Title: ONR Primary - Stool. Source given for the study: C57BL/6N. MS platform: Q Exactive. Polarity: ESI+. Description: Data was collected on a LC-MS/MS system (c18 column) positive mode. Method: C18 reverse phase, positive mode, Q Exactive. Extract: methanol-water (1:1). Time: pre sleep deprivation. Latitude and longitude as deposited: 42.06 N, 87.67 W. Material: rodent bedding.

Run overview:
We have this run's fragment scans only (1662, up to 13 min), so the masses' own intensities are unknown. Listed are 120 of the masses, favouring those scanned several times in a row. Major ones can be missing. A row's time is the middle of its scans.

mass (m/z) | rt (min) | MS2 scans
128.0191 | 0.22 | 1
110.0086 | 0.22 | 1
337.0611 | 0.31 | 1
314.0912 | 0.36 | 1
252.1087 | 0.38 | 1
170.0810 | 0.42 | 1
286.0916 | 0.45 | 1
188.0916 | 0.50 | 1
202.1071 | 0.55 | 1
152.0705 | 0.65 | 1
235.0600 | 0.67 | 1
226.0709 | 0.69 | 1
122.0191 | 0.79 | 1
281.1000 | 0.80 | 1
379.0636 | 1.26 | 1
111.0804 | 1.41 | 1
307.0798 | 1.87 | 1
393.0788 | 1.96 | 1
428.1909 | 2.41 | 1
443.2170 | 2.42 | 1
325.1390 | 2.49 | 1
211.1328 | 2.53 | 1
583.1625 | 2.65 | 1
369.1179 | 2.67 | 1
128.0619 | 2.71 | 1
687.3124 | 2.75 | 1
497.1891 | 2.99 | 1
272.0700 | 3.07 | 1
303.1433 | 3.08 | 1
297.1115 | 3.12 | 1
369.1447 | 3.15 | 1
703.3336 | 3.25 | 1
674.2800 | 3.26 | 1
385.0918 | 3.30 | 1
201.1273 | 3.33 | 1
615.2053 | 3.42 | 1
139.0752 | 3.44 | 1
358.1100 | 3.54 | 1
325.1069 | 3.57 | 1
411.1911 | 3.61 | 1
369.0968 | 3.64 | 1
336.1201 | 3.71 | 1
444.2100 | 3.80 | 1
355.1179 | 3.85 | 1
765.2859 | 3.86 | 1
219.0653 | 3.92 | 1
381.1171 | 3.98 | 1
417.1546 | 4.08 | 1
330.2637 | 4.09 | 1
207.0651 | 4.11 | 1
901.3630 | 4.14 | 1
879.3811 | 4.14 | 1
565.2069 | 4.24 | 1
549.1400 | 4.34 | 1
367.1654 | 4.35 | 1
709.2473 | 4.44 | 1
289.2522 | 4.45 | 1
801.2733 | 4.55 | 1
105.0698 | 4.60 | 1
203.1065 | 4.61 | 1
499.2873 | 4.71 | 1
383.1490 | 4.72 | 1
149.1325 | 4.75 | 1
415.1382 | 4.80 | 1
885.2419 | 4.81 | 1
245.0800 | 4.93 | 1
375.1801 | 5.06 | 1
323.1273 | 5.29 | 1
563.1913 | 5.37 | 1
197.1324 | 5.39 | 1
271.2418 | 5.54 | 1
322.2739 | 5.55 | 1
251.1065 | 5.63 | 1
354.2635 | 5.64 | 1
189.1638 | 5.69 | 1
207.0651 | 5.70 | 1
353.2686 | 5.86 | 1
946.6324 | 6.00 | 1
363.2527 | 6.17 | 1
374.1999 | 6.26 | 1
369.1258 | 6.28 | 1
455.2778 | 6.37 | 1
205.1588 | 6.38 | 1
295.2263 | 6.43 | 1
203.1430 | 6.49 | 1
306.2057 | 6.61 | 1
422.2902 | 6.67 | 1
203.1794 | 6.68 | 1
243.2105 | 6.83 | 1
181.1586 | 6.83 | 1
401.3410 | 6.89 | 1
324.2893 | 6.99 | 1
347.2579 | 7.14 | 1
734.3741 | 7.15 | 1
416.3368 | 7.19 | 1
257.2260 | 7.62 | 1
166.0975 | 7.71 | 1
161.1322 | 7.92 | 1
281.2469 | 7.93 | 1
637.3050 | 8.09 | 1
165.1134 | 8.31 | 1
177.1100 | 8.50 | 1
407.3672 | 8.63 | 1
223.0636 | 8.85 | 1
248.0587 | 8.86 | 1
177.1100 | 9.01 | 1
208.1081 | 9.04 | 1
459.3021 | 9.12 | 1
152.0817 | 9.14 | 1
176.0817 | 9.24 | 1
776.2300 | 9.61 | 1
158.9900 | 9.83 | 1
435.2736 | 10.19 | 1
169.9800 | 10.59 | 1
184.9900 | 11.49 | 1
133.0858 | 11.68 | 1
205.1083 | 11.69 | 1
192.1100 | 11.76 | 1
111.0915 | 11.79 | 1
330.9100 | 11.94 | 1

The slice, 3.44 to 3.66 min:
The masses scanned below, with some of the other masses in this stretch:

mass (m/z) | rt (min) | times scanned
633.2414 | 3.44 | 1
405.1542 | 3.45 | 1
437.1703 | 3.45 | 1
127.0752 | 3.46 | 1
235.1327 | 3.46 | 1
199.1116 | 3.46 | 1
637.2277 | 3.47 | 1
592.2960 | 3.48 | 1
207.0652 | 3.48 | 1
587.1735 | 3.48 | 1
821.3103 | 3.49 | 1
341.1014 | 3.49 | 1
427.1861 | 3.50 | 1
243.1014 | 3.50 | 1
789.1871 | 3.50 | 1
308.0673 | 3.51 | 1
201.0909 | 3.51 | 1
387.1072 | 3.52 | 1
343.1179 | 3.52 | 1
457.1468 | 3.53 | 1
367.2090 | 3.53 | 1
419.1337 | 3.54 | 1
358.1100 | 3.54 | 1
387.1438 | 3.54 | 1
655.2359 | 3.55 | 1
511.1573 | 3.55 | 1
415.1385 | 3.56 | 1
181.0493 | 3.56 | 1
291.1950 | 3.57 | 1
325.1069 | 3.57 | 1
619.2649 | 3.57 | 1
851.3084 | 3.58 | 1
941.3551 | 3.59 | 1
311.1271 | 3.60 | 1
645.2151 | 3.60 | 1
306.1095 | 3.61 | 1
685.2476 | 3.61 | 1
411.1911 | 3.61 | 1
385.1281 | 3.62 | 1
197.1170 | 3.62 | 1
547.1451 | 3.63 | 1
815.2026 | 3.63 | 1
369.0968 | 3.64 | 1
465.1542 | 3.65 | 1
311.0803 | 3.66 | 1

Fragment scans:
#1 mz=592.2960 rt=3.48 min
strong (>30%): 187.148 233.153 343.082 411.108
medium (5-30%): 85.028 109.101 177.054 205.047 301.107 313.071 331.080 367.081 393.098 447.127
Ion C27H46NO13+, likely [M+NH4]+ of C27H42O13; structure open. Likely class: Prenol lipids.
Peak assignments:
85.028 C4H5O2+
109.101 C8H13+
177.054 C10H9O3+
187.148 C14H19+
233.153 C15H21O2+
301.107 C17H17O5+
313.071 C17H13O6+

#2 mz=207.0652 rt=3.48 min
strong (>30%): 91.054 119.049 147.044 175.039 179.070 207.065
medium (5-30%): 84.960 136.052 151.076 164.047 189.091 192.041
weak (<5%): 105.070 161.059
The ion is C11H11O4+. Likely class: Cinnamic acids and derivatives.
Peak assignments:
91.054 C7H7+
105.070 C8H9+
119.049 C8H7O+ (C3H4O3 lost)
147.044 C9H7O2+ (C2H4O2 lost)
151.076 C9H11O2+ (C2O2 lost)
161.059 C10H9O2+ (CH2O2 lost)
164.047 C9H8O3+•
175.039 C10H7O3+ (CH4O lost)
179.070 C10H11O3+ (CO lost)
192.041 C10H8O4+•
207.065 precursor

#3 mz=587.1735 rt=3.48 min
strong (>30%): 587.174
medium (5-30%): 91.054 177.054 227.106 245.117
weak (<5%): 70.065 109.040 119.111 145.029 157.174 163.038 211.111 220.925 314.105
Low-mass fragments fit 91.054 C7H7+, 70.065 C4H8N+.

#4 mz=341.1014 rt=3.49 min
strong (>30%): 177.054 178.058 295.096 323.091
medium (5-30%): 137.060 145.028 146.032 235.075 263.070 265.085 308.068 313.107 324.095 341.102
Ion C19H17O6+, likely [M+H]+ of C19H16O6; structure open.
Chance of each structure for C19H16O6 [M+H]+:
COc1cc(-c2c(O)c(C=O)cc3ccc(O)c(OC)c23)ccc1O 0.07
COc1cc(-c2cc3cc(C=CC(=O)O)cc(OC)c3o2)ccc1O 0.05
COc1ccc(-c2cc3cc(C=CC(=O)O)cc(OC)c3o2)cc1O 0.03
none of these 0.85
Peak assignments:
137.060 C8H9O2+
145.028 C9H5O2+
177.054 C10H9O3+
235.075 C16H11O2+
263.070 C17H11O3+ (C2H6O3 lost)
265.085 C17H13O3+ (C2H4O3 lost)
295.096 C18H15O4+ (CH2O2 lost)
308.068 C18H12O5+•
313.107 C18H17O5+ (CO lost)
323.091 C19H15O5+ (H2O lost)
341.102 precursor

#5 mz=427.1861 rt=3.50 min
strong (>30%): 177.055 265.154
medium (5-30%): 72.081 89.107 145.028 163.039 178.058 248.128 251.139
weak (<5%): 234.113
Ion C23H27N2O6+, likely [M+H]+ of C23H26N2O6; structure open. Likely class: Phenols.
Chance of each structure for C23H26N2O6 [M+H]+:
COc1cc(C=CC(=O)NCCCCNC(=O)C=Cc2ccc(O)c(O)c2)ccc1O (in silico) 0.20
none of these 0.80
Peak assignments:
72.081 C4H10N+
89.107 C4H13N2+
145.028 C9H5O2+
163.039 C9H7O3+
177.055 C10H9O3+
248.128 C14H18NO3+
251.139 C13H19N2O3+
265.154 C14H21N2O3+

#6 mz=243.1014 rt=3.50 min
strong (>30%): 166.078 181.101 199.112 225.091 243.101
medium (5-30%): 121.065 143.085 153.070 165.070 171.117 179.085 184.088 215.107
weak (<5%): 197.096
The ion is C15H15O3+.
Peak assignments:
121.065 C8H9O+
143.085 C11H11+
153.070 C12H9+ (C3H6O3 lost)
165.070 C13H9+ (C2H6O3 lost)
166.078 C13H10+•
171.117 C13H15+ (C2O3 lost)
179.085 C14H11+ (CH2O2 + H2O lost)
181.101 C14H13+ (CH2O3 lost)
184.088 C13H12O+•
197.096 C14H13O+ (CH2O2 lost)
199.112 C14H15O+ (CO2 lost)
215.107 C14H15O2+ (CO lost)
225.091 C15H13O2+ (H2O lost)
243.101 precursor

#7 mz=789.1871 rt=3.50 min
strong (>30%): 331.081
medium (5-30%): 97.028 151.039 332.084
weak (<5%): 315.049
Best ion formula, uncertain: C36H37O20+.
Peak assignments:
97.028 C5H5O2+
151.039 C8H7O3+
331.081 C17H15O7+

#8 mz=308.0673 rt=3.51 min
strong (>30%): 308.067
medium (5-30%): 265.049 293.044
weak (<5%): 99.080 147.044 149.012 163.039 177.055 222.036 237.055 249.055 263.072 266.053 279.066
Low-mass fragments fit 99.080 C6H11O+.

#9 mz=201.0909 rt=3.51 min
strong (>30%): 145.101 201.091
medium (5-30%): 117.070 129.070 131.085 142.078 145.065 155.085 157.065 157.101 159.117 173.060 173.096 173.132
The ion is C13H13O2+.
Peak assignments:
117.070 C9H9+ (C4H4O2 lost)
129.070 C10H9+ (C3H4O2 lost)
131.085 C10H11+ (C3H2O2 lost)
145.065 C10H9O+ (C3H4O lost)
145.101 C11H13+ (C2O2 lost)
155.085 C12H11+ (CH2O2 lost)
157.065 C11H9O+ (C2H4O lost)
157.101 C12H13+ (CO2 lost)
173.060 C11H9O2+ (C2H4 lost)
173.096 C12H13O+ (CO lost)
201.091 precursor

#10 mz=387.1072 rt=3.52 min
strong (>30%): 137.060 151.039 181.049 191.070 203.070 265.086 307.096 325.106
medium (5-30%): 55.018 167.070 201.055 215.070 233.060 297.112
[M+H]+ of C20H18O8; a weak lead is Dehydrodiferulic dilactone, COc1cc(C2OC(=O)C3C(c4ccc(O)c(OC)c4)OC(=O)C23)ccc1O or something close to it.
Chance of each structure for C20H18O8 [M+H]+:
Dehydrodiferulic dilactone, COc1cc(C2OC(=O)C3C(c4ccc(O)c(OC)c4)OC(=O)C23)ccc1O 0.11
DCA-CC, COc1cc(C2Oc3c(OC)cc(C=CC(=O)O)cc3C2C(=O)O)ccc1O 0.08
COc1cc(C=C2C(=O)OC(c3ccc(O)c(OC)c3)C2C(=O)O)ccc1O 0.04
none of these 0.77
Peak assignments:
55.018 C3H3O+
137.060 C8H9O2+
151.039 C8H7O3+
167.070 C9H11O3+
181.049 C9H9O4+
191.070 C11H11O3+
201.055 C12H9O3+
203.070 C12H11O3+
215.070 C13H11O3+
233.060 C16H9O2+
265.086 C17H13O3+
297.112 C18H17O4+ (C2H2O4 lost)
307.096 C19H15O4+ (CH4O4 lost)
325.106 C19H17O5+ (CH2O3 lost)

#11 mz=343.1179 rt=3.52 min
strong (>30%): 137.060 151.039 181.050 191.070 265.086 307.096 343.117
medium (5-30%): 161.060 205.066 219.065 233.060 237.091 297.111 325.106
The ion is C19H19O6+.
Peak assignments:
137.060 C8H9O2+
151.039 C8H7O3+
161.060 C10H9O2+
181.050 C9H9O4+
191.070 C11H11O3+
219.065 C12H11O4+
233.060 C16H9O2+
237.091 C16H13O2+
265.086 C17H13O3+ (C2H6O3 lost)
307.096 C19H15O4+ (2 H2O lost)
325.106 C19H17O5+ (H2O lost)
343.117 precursor

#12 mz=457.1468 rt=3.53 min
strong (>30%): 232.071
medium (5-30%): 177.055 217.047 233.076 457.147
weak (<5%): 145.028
Ion C22H26NaO9+, likely [M+Na]+ of C22H26O9; structure open.
Chance of each structure for C22H26O9 [M+Na]+:
COc1cc(C(=O)C(CO)Oc2c(OC)cc(C=CCO)cc2OC)cc(OC)c1O (in silico) 0.12
COc1cc(C(O)C(CO)Oc2c(OC)cc(C=CCO)cc2OC)cc2c1OCO2 (in silico) 0.05
none of these 0.83
Peak assignments:
177.055 C10H9O3+
217.047 C10H10NaO4+
232.071 C11H13NaO4+•
457.147 precursor

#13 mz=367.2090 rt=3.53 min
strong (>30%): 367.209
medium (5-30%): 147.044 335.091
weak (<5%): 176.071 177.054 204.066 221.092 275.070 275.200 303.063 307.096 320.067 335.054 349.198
Losses from the precursor: H2O to 349.198.

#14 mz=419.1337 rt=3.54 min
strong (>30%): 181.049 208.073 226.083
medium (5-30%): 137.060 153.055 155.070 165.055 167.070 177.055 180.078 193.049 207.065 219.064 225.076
Ion C21H23O9+, likely [M+H]+ of C21H22O9; structure open. Likely class: Organooxygen compounds.
Chance of each structure for C21H22O9 [M+H]+:
COc1cc(C=CC(=O)O)ccc1OC(CO)C(=O)c1cc(OC)c(O)c(OC)c1 (in silico) 0.15
none of these 0.85
Peak assignments:
137.060 C8H9O2+
153.055 C8H9O3+
155.070 C8H11O3+
165.055 C9H9O3+
167.070 C9H11O3+
177.055 C10H9O3+
180.078 C10H12O3+•
181.049 C9H9O4+
193.049 C10H9O4+
207.065 C11H11O4+
208.073 C11H12O4+•
225.076 C11H13O5+
226.083 C11H14O5+•

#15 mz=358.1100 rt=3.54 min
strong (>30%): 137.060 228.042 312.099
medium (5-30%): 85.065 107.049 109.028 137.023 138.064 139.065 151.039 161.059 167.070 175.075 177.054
Low-mass fragments fit 109.028 C6H5O2+, 107.049 C7H7O+, 85.065 C5H9O+.

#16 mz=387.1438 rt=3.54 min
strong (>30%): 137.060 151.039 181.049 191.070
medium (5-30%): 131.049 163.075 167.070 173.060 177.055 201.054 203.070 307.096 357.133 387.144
The ion is C21H23O7+.
Peak assignments:
131.049 C9H7O+
137.060 C8H9O2+
151.039 C8H7O3+
163.075 C10H11O2+
167.070 C9H11O3+
173.060 C11H9O2+
177.055 C10H9O3+
181.049 C9H9O4+
191.070 C11H11O3+
201.054 C12H9O3+
203.070 C12H11O3+
307.096 C19H15O4+
357.133 C20H21O6+ (CH2O lost)
387.144 precursor

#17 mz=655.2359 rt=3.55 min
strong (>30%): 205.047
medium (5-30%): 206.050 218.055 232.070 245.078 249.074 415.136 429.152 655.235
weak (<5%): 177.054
Ion C32H40NaO13+, likely [M+Na]+ of C32H40O13; structure open.
Chance of each structure for C32H40O13 [M+Na]+:
COc1cc(C(O)C(CO)Oc2c(OC)cc(C(O)C(CO)Oc3c(OC)cc(C=CCO)cc3OC)cc2OC)ccc1O (in silico) 0.08
COc1cc(C(O)C(CO)Oc2c(OC)cc(C=CCO)cc2OC)ccc1OC(CO)C(O)c1cc(OC)c(O)c(OC)c1 (in silico) 0.03
none of these 0.89
Peak assignments:
205.047 C9H10NaO4+
218.055 C10H11NaO4+•
232.070 C11H13NaO4+•
245.078 C12H14NaO4+
249.074 C11H14NaO5+
415.136 C20H24NaO8+
429.152 C21H26NaO8+
655.235 precursor

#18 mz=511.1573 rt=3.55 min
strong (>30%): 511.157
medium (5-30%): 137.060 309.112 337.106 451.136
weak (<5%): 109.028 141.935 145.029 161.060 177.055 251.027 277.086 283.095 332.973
The ion is C25H28NaO10+. This scan alone may not settle the call.
Chance of each structure for C25H28O10 [M+Na]+:
Bipinnatin I, C=C(C(=O)OC)C1CC(OC(C)=O)C2=CC(CC3(C)OC3c3cc(C)c(o3)C1OC(C)=O)OC2=O 0.14
none of these 0.86
Peak assignments:
109.028 C6H5O2+
137.060 C8H9O2+
145.029 C9H5O2+
161.060 C10H9O2+
177.055 C10H9O3+
277.086 C18H13O3+
309.112 C19H17O4+
337.106 C20H17O5+
451.136 C23H24NaO8+ (C2H4O2 lost)
511.157 precursor

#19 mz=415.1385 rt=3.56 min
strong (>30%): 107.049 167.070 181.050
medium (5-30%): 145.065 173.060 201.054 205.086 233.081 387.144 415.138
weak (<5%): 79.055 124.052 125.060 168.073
The ion is C22H23O8+.
Peak assignments:
79.055 C6H7+
107.049 C7H7O+
125.060 C7H9O2+
145.065 C10H9O+
167.070 C9H11O3+
173.060 C11H9O2+
181.050 C9H9O4+
201.054 C12H9O3+
205.086 C12H13O3+
233.081 C13H13O4+
387.144 C21H23O7+ (CO lost)
415.138 precursor

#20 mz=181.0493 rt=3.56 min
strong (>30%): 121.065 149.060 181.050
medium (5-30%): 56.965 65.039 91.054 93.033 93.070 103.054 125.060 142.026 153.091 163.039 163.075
The ion is C9H9O4+.
Peak assignments:
65.039 C5H5+
91.054 C7H7+ (C2H2O4 lost)
93.033 C6H5O+ (C3H4O3 lost)
93.070 C7H9+ (C2O4 lost)
103.054 C8H7+ (CH2O4 lost)
125.060 C7H9O2+ (C2O2 lost)
142.026 C6H6O4+•
163.039 C9H7O3+ (H2O lost)
181.050 precursor

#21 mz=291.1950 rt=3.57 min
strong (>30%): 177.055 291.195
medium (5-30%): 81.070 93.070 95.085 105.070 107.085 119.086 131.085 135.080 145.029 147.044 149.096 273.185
The ion is C18H27O3+.
Peak assignments:
81.070 C6H9+
93.070 C7H9+
95.085 C7H11+
105.070 C8H9+
107.085 C8H11+
119.086 C9H11+
131.085 C10H11+
135.080 C9H11O+
145.029 C9H5O2+
147.044 C9H7O2+
149.096 C10H13O+
177.055 C10H9O3+
273.185 C18H25O2+ (H2O lost)
291.195 precursor

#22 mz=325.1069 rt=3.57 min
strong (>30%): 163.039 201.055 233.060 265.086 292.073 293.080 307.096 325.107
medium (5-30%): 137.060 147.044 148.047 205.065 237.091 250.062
The ion is C19H17O5+.
Peak assignments:
137.060 C8H9O2+
147.044 C9H7O2+
163.039 C9H7O3+
201.055 C12H9O3+
205.065 C15H9O+
233.060 C16H9O2+ (C3H8O3 lost)
237.091 C16H13O2+ (C3H4O3 lost)
250.062 C16H10O3+•
265.086 C17H13O3+ (C2H4O2 lost)
292.073 C18H12O4+•
293.080 C18H13O4+ (CH4O lost)
307.096 C19H15O4+ (H2O lost)
325.107 precursor

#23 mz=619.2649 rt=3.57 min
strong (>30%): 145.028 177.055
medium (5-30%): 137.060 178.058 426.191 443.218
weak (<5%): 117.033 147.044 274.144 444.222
Candidate ion formulas, none certain: C34H39N2O9+, score 0.23. Low-mass fragments fit 137.060 C8H9O2+.

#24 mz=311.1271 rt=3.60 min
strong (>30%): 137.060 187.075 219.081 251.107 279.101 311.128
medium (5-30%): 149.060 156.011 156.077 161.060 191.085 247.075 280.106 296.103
The ion is C19H19O4+.
Peak assignments:
137.060 C8H9O2+
149.060 C9H9O2+
161.060 C10H9O2+
187.075 C12H11O2+
191.085 C15H11+
219.081 C16H11O+ (C3H8O3 lost)
247.075 C17H11O2+
251.107 C17H15O2+ (C2H4O2 lost)
279.101 C18H15O3+ (CH4O lost)
311.128 precursor

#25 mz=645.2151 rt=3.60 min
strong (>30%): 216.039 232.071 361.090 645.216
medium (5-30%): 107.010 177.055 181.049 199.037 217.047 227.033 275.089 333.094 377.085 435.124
Ion C30H38NaO14+, likely [M+Na]+ of C30H38O14; structure open.
Peak assignments:
107.010 C4H4NaO2+
177.055 C10H9O3+
181.049 C9H9O4+
199.037 C10H8NaO3+
216.039 C10H9NaO4+•
217.047 C10H10NaO4+
227.033 C13H7O4+
232.071 C11H13NaO4+•
275.089 C13H16NaO5+
333.094 C15H18NaO7+
361.090 C16H18NaO8+
377.085 C16H18NaO9+
645.216 precursor

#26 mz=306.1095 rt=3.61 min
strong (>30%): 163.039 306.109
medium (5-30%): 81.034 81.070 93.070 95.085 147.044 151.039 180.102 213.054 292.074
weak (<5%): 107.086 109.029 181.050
Best ion formula, uncertain: C17H17NNaO3+. This scan alone may not settle the call.
Peak assignments:
81.034 C5H5O+
81.070 C6H9+
93.070 C7H9+
95.085 C7H11+
107.086 C8H11+
109.029 C6H5O2+
147.044 C9H7O2+
151.039 C8H7O3+
163.039 C9H7O3+
180.102 C10H14NO2+
181.050 C10H8NNaO+•
213.054 C13H9O3+ (C4H8NNa lost)
306.109 precursor

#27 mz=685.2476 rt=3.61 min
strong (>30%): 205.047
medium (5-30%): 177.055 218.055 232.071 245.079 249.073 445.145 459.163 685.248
Ion C33H42NaO14+, likely [M+Na]+ of C33H42O14; structure open.
Peak assignments:
177.055 C10H9O3+
205.047 C9H10NaO4+
218.055 C10H11NaO4+•
232.071 C11H13NaO4+•
245.079 C12H14NaO4+
249.073 C11H14NaO5+
459.163 C22H28NaO9+
685.248 precursor

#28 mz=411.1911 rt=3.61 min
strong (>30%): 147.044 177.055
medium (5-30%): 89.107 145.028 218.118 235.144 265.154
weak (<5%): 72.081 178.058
Likely COc1cc(C=CC(=O)NCCCCNC(=O)C=Cc2ccc(O)cc2)ccc1O (C23H26N2O5, [M+H]+).
Chance of each structure for C23H26N2O5 [M+H]+:
COc1cc(C=CC(=O)NCCCCNC(=O)C=Cc2ccc(O)cc2)ccc1O 0.73
Coumaroyl feruloylputrescine, COc1cc(C=CC(=O)N(CCCCN)C(=O)C=Cc2ccc(O)cc2)ccc1O 0.04
none of these 0.23
Peak assignments:
72.081 C4H10N+
89.107 C4H13N2+
145.028 C9H5O2+
147.044 C9H7O2+ coumaroyl acylium
177.055 C10H9O3+ feruloyl acylium
218.118 C13H16NO2+
235.144 C13H19N2O2+
265.154 C14H21N2O3+

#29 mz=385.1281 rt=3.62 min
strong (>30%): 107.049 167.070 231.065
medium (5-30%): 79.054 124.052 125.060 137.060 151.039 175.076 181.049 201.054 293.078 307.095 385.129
Ion C21H21O7+, likely [M+H]+ of C21H20O7; structure open.
Peak assignments:
79.054 C6H7+
107.049 C7H7O+
125.060 C7H9O2+
137.060 C8H9O2+
151.039 C8H7O3+
167.070 C9H11O3+
175.076 C11H11O2+
181.049 C9H9O4+
201.054 C12H9O3+
231.065 C13H11O4+
385.129 precursor

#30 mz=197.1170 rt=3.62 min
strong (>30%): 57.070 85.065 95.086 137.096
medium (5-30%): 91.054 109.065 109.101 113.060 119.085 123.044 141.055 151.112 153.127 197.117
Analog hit: 2-((1S)-1-Hydroxypentyl)-4-methoxy-2,3-dihydropyran-6-one | CCCCC(O)C1CC(OC)=CC(=O)O1 | [M+H]+ | delta -18.0106 | -H2O. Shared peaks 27, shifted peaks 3. That gives C11H17O3+. Reads as water lost: an anhydro form, or an in-source dehydration ion of the same compound. Treat the relationship as a lead only.
Peak assignments:
57.070 C4H9+
85.065 C5H9O+
91.054 C7H7+
95.086 C7H11+
109.065 C7H9O+ (C4H8O2 lost)
109.101 C8H13+ (C3H4O3 lost)
113.060 C6H9O2+ (C5H8O lost)
119.085 C9H11+ (C2H6O3 lost)
123.044 C7H7O2+ (C4H10O lost)
137.096 C9H13O+ (C2H4O2 lost)
141.055 C7H9O3+ (C4H8 lost)
151.112 C10H15O+ (CH2O2 lost)
153.127 C10H17O+ (CO2 lost)
197.117 precursor

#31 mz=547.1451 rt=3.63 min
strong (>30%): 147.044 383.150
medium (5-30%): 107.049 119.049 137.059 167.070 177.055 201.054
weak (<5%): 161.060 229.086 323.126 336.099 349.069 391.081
Best ion formula, uncertain: C26H27O13+. This scan alone may not settle the call.
Peak assignments:
107.049 C7H7O+
119.049 C8H7O+
137.059 C8H9O2+
147.044 C9H7O2+
161.060 C10H9O2+
167.070 C9H11O3+
177.055 C10H9O3+
201.054 C12H9O3+
229.086 C14H13O3+
383.150 C22H23O6+

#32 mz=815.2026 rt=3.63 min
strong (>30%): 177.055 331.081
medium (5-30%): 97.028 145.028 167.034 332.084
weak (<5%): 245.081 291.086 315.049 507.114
COc1cc(-c2cc(=O)c3c(O)cc(OC4OC(C(=O)O)C(O)C(O)C4OC4OC(COC(=O)C=Cc5ccc(O)cc5)C(O)C(O)C4O)cc3o2)cc(OC)c1O or a close isomer (C38H38O20, [M+H]+). Likely class: Flavonoids.
Peak assignments:
97.028 C5H5O2+
145.028 C9H5O2+
167.034 C8H7O4+
177.055 C10H9O3+
245.081 C14H13O4+
291.086 C15H15O6+
331.081 C17H15O7+
507.114 C23H23O13+

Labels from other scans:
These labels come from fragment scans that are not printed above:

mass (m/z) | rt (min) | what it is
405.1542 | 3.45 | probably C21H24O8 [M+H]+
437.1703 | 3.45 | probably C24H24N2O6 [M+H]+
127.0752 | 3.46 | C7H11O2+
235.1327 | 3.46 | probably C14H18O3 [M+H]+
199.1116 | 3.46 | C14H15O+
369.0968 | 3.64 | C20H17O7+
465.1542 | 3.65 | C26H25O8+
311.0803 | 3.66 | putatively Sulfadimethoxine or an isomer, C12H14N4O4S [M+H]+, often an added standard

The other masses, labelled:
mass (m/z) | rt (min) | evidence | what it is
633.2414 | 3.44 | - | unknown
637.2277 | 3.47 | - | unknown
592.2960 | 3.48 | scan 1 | probably C27H42O13 [M+NH4]+
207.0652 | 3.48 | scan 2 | C11H11O4+
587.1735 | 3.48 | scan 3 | unknown
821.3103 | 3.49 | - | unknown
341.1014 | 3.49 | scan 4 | probably C19H16O6 [M+H]+
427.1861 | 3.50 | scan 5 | probably C23H26N2O6 [M+H]+
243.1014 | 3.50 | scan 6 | C15H15O3+
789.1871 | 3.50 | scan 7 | tentatively C36H37O20+
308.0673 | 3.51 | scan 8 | unknown
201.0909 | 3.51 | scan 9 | C13H13O2+
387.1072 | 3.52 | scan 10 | tentatively Dehydrodiferulic dilactone or an isomer, C20H18O8 [M+H]+
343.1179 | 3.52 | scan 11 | C19H19O6+
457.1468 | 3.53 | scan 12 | probably C22H26O9 [M+Na]+
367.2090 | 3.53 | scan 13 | unknown
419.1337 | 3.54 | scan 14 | probably C21H22O9 [M+H]+
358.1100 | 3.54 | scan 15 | unknown
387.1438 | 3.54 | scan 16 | C21H23O7+
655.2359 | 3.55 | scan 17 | probably C32H40O13 [M+Na]+
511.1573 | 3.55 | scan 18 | probably C25H28NaO10+
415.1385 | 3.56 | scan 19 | C22H23O8+
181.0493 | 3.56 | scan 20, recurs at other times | C9H9O4+ (perhaps background, or a peak's tail)
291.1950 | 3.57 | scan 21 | C18H27O3+
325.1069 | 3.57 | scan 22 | C19H17O5+
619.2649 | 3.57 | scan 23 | unknown
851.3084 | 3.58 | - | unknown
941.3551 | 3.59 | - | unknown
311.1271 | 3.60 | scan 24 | C19H19O4+
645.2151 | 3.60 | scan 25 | probably C30H38O14 [M+Na]+
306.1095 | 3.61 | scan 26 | tentatively C17H17NNaO3+
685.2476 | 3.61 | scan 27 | probably C33H42O14 [M+Na]+
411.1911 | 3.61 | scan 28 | likely COc1cc(C=CC(=O)NCCCCNC(=O)C=Cc2ccc(O)cc2)ccc1O, C23H26N2O5 [M+H]+
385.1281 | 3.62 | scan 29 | probably C21H20O7 [M+H]+
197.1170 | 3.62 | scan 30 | C11H17O3+
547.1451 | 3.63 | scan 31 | tentatively C26H27O13+
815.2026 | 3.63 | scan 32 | COc1cc(-c2cc(=O)c3c(O)cc(OC4OC(C(=O)O)C(O)C(O)C4OC4OC(COC(=O)C=Cc5ccc(O)cc5)C(O)C(O)C4O)cc3o2)cc(OC)c1O or an isomer, C38H38O20 [M+H]+